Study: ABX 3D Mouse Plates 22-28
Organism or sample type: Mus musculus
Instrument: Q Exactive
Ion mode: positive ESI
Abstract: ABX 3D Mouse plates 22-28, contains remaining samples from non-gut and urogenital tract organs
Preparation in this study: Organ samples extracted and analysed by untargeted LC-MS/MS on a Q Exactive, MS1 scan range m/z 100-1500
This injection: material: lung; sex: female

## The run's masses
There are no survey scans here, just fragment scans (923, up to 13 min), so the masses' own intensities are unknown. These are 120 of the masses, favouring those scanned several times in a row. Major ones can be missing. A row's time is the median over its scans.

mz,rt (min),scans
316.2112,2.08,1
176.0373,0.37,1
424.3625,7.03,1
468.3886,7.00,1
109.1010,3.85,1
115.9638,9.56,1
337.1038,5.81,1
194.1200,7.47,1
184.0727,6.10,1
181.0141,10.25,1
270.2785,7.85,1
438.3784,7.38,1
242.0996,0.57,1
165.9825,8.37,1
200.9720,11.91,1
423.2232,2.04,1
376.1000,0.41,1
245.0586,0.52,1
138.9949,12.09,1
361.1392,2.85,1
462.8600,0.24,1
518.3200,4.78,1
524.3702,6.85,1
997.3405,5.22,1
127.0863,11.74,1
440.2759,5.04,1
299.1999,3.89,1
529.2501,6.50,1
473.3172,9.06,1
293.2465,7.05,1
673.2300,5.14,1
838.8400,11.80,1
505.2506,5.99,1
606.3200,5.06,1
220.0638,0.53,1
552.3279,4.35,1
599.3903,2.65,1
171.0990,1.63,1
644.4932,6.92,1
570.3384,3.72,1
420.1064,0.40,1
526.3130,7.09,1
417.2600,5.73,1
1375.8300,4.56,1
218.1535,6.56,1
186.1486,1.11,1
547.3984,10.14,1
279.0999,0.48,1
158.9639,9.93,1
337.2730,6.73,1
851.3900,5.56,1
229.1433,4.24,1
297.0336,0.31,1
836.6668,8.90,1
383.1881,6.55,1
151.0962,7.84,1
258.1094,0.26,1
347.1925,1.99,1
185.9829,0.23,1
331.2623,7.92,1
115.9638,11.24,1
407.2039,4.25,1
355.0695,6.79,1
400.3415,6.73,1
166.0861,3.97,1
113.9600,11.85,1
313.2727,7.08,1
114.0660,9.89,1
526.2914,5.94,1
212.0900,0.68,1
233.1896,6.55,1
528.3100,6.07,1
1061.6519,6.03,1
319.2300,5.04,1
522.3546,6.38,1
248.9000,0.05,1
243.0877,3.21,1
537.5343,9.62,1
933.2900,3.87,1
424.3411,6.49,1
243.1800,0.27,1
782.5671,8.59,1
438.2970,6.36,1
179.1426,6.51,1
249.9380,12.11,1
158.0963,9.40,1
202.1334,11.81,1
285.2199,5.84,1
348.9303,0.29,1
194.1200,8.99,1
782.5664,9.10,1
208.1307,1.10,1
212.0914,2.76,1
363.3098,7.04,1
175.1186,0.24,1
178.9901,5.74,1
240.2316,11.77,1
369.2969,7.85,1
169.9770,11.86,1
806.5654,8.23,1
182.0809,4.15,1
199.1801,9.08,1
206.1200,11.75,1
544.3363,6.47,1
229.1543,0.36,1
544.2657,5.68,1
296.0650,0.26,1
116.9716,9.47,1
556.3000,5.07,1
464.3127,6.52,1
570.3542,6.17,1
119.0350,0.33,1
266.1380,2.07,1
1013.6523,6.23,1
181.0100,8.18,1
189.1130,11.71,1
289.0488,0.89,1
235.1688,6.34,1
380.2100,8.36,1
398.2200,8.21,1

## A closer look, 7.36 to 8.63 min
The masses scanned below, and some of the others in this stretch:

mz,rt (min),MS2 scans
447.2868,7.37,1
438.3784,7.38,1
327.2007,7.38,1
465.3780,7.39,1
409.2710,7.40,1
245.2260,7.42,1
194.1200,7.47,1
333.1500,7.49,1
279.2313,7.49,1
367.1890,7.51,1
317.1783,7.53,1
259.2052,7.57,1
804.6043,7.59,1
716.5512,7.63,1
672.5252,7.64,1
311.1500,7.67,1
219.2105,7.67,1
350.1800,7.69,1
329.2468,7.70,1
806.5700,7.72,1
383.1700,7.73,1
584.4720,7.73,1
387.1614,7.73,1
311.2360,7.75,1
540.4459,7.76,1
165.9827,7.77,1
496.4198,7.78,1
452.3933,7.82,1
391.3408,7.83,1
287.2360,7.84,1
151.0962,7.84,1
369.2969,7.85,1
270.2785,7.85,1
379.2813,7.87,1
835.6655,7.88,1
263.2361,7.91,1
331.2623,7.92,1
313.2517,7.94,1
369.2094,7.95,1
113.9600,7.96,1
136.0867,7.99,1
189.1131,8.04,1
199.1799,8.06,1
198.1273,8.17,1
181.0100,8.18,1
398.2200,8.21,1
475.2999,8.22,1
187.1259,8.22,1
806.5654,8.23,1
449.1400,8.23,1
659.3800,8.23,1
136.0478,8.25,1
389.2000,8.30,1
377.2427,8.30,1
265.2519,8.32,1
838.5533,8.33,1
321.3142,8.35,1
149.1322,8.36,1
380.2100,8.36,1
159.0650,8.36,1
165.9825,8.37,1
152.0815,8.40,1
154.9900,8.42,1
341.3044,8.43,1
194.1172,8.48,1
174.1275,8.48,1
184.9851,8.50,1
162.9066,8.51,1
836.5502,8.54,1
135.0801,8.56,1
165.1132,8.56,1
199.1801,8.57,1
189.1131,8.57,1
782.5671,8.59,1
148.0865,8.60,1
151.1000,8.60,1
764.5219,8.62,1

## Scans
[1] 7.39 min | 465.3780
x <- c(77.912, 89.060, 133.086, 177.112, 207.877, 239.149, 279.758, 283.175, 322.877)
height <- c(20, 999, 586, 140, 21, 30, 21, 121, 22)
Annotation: C25H53O7+; most likely C25H52O7 as [M+H]+. No structure assigned. (p = 0.99). Class: Organooxygen compounds.
Peak formulas, by exact mass:
283.175 C12H27O7+
Ranked candidates for C25H52O7 [M+H]+:
CCCCCCCCCCCCCOCCOCCOCCOCCOCCOCCO 0.18
CCCCCCCCCCCC(C)OCCOCCOCCOCCOCCOCCO (in silico) 0.09
not listed 0.73

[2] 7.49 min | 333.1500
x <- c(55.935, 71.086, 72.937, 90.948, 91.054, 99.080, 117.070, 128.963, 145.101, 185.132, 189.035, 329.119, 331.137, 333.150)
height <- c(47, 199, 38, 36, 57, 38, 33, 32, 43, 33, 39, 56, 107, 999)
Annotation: Probably not a sample metabolite as such: iron adduct ion, FeC16H27N3O+. A better scan would help confirm this. (p = 0.67)

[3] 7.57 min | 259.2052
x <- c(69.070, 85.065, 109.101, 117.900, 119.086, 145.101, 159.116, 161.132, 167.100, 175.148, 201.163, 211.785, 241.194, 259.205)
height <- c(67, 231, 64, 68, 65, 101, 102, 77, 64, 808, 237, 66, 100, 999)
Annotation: The ion is C18H27O+. (p = 1.00).
Peak formulas, by exact mass:
69.070 C5H9+
85.065 C5H9O+
109.101 C8H13+
119.086 C9H11+
145.101 C11H13+
159.116 C12H15+
161.132 C12H17+
175.148 C13H19+
201.163 C15H21+
241.194 C18H25+
259.205 C18H27O+ (precursor)

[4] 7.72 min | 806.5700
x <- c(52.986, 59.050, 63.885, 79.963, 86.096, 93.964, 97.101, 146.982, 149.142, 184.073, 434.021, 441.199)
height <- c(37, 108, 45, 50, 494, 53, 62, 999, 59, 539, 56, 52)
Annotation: Ion formula probably C46H81NO8P+. This ion alone may not settle the call. (p = 0.76).
Peak formulas, by exact mass:
59.050 C3H7O+
86.096 C5H12N+
97.101 C7H13+
184.073 C5H15NO4P+

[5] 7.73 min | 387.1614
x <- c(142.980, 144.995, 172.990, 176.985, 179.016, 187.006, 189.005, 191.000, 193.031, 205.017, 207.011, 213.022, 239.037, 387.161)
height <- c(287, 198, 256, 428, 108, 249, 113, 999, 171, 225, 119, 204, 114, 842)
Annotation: Probably not a sample metabolite as such: calcium adduct ion, CaC16H31N2O4S+. (p = 0.79)

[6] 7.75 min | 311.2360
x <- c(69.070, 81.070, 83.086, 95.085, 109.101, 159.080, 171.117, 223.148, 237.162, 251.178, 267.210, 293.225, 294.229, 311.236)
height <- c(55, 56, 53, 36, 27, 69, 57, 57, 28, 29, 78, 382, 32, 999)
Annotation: The ion is C22H31O+. (p = 0.95).
Peak formulas, by exact mass:
69.070 C5H9+
81.070 C6H9+
83.086 C6H11+
95.085 C7H11+
109.101 C8H13+
159.080 C11H11O+
171.117 C13H15+
223.148 C17H19+
251.178 C19H23+
267.210 C20H27+
293.225 C22H29+
311.236 C22H31O+ (precursor)

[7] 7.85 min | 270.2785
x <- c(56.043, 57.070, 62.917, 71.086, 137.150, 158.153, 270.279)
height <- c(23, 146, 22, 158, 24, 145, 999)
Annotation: C17H36NO+; most likely C17H35NO as [M+H]+. No structure assigned. (p = 0.97).
Peak formulas, by exact mass:
57.070 C4H9+
71.086 C5H11+
158.153 C9H20NO+
270.279 C17H36NO+ (precursor)
Ranked candidates for C17H35NO [M+H]+:
N,N-bis(2-ethylhexyl)formamide, CCCCC(CC)CN(C=O)CC(CC)CCCC 0.28
N,N-dioctylformamide, CCCCCCCCN(C=O)CCCCCCCC 0.06
N-octylnonanamide, CCCCCCCCNC(=O)CCCCCCCC 0.04
not listed 0.62

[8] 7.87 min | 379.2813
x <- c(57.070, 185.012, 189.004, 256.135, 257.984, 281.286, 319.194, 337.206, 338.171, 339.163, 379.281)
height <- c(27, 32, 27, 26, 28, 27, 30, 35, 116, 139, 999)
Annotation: The ion is C21H40NaO4+. This ion alone may not settle the call.

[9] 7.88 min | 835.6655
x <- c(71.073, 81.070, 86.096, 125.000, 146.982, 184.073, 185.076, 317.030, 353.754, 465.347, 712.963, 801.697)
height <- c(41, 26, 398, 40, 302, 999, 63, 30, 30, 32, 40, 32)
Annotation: Ion formula probably C47H93N2NaO6P+. (p = 0.60).
Peak formulas, by exact mass:
86.096 C5H12N+
146.982 C2H5NaO4P+

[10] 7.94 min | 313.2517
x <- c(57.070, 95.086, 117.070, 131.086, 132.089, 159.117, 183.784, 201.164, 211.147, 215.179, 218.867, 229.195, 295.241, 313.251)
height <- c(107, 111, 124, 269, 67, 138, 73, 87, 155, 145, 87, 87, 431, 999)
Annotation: The ion is C22H33O+. (p = 1.00).
Peak formulas, by exact mass:
57.070 C4H9+
95.086 C7H11+
117.070 C9H9+
131.086 C10H11+
159.117 C12H15+
201.164 C15H21+
211.147 C16H19+
215.179 C16H23+
229.195 C17H25+
295.241 C22H31+
313.251 C22H33O+ (precursor)

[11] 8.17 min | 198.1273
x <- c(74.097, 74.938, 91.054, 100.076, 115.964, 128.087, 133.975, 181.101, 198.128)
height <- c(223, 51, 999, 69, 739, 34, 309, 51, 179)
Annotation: The ion is C14H16N+.

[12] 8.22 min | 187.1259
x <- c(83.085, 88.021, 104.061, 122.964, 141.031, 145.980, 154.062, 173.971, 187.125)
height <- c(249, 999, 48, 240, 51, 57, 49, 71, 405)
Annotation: C9H19N2S+; most likely C9H18N2S as [M+H]+. No structure assigned. A better scan would help confirm this. (p = 0.86).
Peak formulas, by exact mass:
83.085 C6H11+
88.021 C3H6NS+
187.125 C9H19N2S+ (precursor)

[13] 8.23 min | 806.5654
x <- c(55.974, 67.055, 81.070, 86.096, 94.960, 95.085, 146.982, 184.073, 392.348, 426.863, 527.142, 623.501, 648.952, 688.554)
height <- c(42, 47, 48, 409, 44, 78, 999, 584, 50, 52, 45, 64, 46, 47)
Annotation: Ion formula probably C44H82NNaO8P+. (p = 0.60). Class: Glycerophospholipids.
Peak formulas, by exact mass:
67.055 C5H7+
81.070 C6H9+
86.096 C5H12N+
95.085 C7H11+
146.982 C2H5NaO4P+

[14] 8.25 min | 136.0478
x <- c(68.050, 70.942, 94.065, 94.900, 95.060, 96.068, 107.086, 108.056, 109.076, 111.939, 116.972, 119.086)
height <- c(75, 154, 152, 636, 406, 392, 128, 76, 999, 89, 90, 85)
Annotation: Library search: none. No formula scored well. Fragments with one fitting formula: 68.050 C4H6N+.

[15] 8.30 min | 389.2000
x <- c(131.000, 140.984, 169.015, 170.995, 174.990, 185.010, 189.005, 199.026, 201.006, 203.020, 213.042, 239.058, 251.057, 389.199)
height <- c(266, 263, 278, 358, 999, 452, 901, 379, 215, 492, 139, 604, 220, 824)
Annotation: Likely metal adduct ion. (p = 0.86)

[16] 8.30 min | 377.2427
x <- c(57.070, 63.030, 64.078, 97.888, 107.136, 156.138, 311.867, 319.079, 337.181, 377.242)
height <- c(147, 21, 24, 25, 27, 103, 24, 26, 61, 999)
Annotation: Ion formula probably C21H33N2O4+. A better scan would help confirm this. (p = 0.70).
Peak formulas, by exact mass:
57.070 C4H9+
156.138 C9H18NO+
377.242 C21H33N2O4+ (precursor)

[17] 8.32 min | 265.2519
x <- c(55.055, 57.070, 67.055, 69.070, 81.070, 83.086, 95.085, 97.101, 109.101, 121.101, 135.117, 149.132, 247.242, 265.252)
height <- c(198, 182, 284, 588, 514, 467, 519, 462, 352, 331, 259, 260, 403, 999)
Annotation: The ion is C18H33O+. (p = 1.00). Class: Fatty Acyls.
Peak formulas, by exact mass:
55.055 C4H7+
57.070 C4H9+
67.055 C5H7+
69.070 C5H9+
81.070 C6H9+
83.086 C6H11+
95.085 C7H11+
97.101 C7H13+
109.101 C8H13+
121.101 C9H13+
135.117 C10H15+
149.132 C11H17+
247.242 C18H31+
265.252 C18H33O+ (precursor)

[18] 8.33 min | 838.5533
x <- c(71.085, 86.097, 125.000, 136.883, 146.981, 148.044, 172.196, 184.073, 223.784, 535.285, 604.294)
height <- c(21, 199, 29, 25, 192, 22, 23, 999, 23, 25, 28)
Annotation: The ion is C46H81NO10P+. (p = 0.97). Class: Glycerophospholipids.
Peak formulas, by exact mass:
86.097 C5H12N+
184.073 C5H15NO4P+

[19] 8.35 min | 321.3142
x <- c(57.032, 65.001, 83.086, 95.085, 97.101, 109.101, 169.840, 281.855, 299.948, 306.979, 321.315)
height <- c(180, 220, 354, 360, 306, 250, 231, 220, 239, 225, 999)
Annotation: C22H41O+; most likely C22H40O as [M+H]+. No structure assigned.

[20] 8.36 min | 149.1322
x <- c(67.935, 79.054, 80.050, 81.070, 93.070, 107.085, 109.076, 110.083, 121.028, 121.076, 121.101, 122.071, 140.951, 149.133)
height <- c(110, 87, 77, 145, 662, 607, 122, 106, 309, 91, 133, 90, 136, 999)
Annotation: The ion is C11H17+. A better scan would help confirm this. (p = 0.98).
Peak formulas, by exact mass:
79.054 C6H7+
81.070 C6H9+
93.070 C7H9+
107.085 C8H11+
121.101 C9H13+
149.133 C11H17+ (precursor)

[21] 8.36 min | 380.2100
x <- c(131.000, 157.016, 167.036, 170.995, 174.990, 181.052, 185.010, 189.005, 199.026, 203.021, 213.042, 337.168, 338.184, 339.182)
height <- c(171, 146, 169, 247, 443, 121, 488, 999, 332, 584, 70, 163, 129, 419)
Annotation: Likely metal adduct ion. (p = 0.87)

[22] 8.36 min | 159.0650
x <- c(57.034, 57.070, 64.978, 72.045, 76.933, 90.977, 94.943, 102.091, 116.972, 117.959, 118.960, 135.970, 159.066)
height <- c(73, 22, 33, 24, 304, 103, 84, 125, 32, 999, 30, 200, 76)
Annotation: Likely inorganic or metal-containing ion. A better scan would help confirm this. (p = 0.78)

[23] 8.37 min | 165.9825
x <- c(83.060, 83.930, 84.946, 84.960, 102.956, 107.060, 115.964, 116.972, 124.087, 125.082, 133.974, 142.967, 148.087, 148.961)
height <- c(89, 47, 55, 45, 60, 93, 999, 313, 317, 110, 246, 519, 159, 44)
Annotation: Likely inorganic or metal-containing ion. (p = 0.80)

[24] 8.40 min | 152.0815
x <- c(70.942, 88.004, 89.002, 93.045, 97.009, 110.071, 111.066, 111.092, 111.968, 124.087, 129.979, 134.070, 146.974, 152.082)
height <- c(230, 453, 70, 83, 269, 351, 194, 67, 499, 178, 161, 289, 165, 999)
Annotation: Ion formula probably C7H10N3O+.

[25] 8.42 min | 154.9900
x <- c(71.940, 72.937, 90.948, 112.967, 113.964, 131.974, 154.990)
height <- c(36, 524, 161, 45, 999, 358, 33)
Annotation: Likely inorganic or metal-containing ion. (p = 0.80)

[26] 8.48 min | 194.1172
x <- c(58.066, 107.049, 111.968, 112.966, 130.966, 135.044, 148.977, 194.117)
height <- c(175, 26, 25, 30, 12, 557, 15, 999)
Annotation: Tentatively (4-carboxyphenyl)methyl-trimethylazanium, C[N+](C)(C)Cc1ccc(C(=O)O)cc1 (C11H16NO2, [M]+). (p = 0.58).
Peak formulas, by exact mass:
58.066 C3H8N+
107.049 C7H7O+
135.044 C8H7O2+
194.117 C11H16NO2+ (precursor)
Ranked candidates for C11H16NO2 [M]+:
(4-carboxyphenyl)methyl-trimethylazanium, C[N+](C)(C)Cc1ccc(C(=O)O)cc1 0.58
(3-carboxyphenyl)methyl-trimethylazanium, C[N+](C)(C)Cc1cccc(C(=O)O)c1 0.06
not listed 0.36

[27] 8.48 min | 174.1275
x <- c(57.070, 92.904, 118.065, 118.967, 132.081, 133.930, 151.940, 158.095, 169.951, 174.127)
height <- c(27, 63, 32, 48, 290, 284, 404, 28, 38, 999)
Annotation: The ion is C12H16N+. A better scan would help confirm this.

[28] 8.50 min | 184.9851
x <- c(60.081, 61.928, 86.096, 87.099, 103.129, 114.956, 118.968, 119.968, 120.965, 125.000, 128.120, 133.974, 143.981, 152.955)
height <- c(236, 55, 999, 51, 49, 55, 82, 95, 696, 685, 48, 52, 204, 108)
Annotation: Likely inorganic or metal-containing ion. (p = 0.80)

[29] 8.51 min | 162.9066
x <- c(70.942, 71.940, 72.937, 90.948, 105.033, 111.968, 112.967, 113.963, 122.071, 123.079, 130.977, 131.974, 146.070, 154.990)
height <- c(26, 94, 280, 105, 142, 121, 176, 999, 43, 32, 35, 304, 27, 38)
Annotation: Likely inorganic or metal-containing ion. (p = 0.80)

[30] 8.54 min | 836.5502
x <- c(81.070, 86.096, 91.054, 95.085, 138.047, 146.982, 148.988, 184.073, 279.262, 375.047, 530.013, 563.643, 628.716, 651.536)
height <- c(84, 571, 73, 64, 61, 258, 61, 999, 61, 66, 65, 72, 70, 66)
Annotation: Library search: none. No formula scored well. Fragments with one fitting formula: 95.085 C7H11+, 91.054 C7H7+, 86.096 C5H12N+, 81.070 C6H9+.

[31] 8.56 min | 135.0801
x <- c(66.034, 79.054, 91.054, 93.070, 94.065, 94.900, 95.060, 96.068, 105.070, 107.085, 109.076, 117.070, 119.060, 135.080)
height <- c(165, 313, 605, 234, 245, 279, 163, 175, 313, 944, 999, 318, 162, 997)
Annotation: The ion is C9H11O+.

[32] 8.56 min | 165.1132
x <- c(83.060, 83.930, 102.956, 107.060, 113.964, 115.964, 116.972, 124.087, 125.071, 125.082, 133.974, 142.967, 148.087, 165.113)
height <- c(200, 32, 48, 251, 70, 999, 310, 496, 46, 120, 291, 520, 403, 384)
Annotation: Ion formula probably C8H13N4+. Some main peaks are unassigned, so the spectrum may be mixed.

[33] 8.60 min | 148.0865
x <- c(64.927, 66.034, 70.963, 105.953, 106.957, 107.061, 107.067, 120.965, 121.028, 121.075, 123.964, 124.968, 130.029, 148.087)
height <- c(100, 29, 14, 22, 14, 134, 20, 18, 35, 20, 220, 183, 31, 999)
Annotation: Ion formula probably C8H10N3+.

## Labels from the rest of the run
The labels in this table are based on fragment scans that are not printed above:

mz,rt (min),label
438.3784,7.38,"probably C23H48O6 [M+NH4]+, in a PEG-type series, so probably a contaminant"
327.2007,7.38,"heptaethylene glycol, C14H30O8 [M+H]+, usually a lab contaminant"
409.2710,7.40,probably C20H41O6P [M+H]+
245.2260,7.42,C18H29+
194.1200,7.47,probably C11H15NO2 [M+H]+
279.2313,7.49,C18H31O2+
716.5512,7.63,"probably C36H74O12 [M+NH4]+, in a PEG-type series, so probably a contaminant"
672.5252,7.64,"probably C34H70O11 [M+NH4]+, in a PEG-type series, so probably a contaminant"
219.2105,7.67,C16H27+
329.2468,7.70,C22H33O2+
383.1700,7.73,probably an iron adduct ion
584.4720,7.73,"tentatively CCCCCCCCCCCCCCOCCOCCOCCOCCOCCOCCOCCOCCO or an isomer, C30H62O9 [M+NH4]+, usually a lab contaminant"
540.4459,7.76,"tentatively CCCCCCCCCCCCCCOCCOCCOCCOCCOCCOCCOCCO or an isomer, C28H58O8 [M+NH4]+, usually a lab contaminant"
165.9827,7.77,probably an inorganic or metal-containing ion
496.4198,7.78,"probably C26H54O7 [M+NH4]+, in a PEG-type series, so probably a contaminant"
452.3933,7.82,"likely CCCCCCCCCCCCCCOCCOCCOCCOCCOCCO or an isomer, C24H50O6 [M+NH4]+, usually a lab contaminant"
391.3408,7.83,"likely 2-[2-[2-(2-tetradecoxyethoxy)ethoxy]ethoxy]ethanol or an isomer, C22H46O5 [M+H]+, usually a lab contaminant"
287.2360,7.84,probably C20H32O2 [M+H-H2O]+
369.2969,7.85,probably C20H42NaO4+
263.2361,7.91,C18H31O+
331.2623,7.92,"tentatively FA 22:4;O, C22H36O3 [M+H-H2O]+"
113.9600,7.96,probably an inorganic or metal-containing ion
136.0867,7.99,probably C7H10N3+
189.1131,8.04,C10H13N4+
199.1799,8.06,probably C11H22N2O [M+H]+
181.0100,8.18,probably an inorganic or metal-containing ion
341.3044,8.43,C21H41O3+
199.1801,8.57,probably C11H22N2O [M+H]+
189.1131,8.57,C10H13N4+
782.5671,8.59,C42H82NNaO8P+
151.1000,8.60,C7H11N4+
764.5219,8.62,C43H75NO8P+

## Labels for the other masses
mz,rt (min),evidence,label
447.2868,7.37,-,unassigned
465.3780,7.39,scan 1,probably C25H52O7 [M+H]+
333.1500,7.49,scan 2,probably an iron adduct ion
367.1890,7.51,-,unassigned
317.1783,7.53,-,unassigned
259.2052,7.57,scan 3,C18H27O+
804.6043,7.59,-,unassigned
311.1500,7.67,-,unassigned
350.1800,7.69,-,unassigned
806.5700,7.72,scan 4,tentatively C46H81NO8P+
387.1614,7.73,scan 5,probably a calcium adduct ion
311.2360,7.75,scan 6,C22H31O+
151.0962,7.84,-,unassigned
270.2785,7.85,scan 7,probably C17H35NO [M+H]+
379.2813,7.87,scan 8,probably C21H40NaO4+
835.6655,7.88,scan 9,tentatively C47H93N2NaO6P+
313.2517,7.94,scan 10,C22H33O+
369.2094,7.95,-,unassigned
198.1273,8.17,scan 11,probably C14H16N+
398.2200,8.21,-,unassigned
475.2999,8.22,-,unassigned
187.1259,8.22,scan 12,probably C9H18N2S [M+H]+
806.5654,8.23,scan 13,tentatively C44H82NNaO8P+
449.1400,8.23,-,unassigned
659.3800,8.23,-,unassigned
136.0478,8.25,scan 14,unassigned
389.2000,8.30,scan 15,probably a metal adduct ion
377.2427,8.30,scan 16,tentatively C21H33N2O4+
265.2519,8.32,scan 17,C18H33O+
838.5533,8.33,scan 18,C46H81NO10P+
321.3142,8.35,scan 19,probably C22H40O [M+H]+
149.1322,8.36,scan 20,probably C11H17+
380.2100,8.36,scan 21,probably a metal adduct ion
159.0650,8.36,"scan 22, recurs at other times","probably an inorganic or metal-containing ion (perhaps background, or a peak's tail)"
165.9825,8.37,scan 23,probably an inorganic or metal-containing ion
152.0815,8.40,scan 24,tentatively C7H10N3O+
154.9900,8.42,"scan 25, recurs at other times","probably an inorganic or metal-containing ion (perhaps background, or a peak's tail)"
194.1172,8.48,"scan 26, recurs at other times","tentatively (4-carboxyphenyl)methyl-trimethylazanium, C11H16NO2 [M]+, usually a lab contaminant (perhaps background, or a peak's tail)"
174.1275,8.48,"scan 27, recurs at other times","probably C12H16N+ (perhaps background, or a peak's tail)"
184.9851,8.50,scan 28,probably an inorganic or metal-containing ion
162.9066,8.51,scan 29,probably an inorganic or metal-containing ion
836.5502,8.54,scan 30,unassigned
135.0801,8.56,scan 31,probably C9H11O+
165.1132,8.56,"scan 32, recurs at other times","tentatively C8H13N4+ (the spectrum may be mixed) (perhaps background, or a peak's tail)"
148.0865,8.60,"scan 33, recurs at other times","tentatively C8H10N3+ (perhaps background, or a peak's tail)"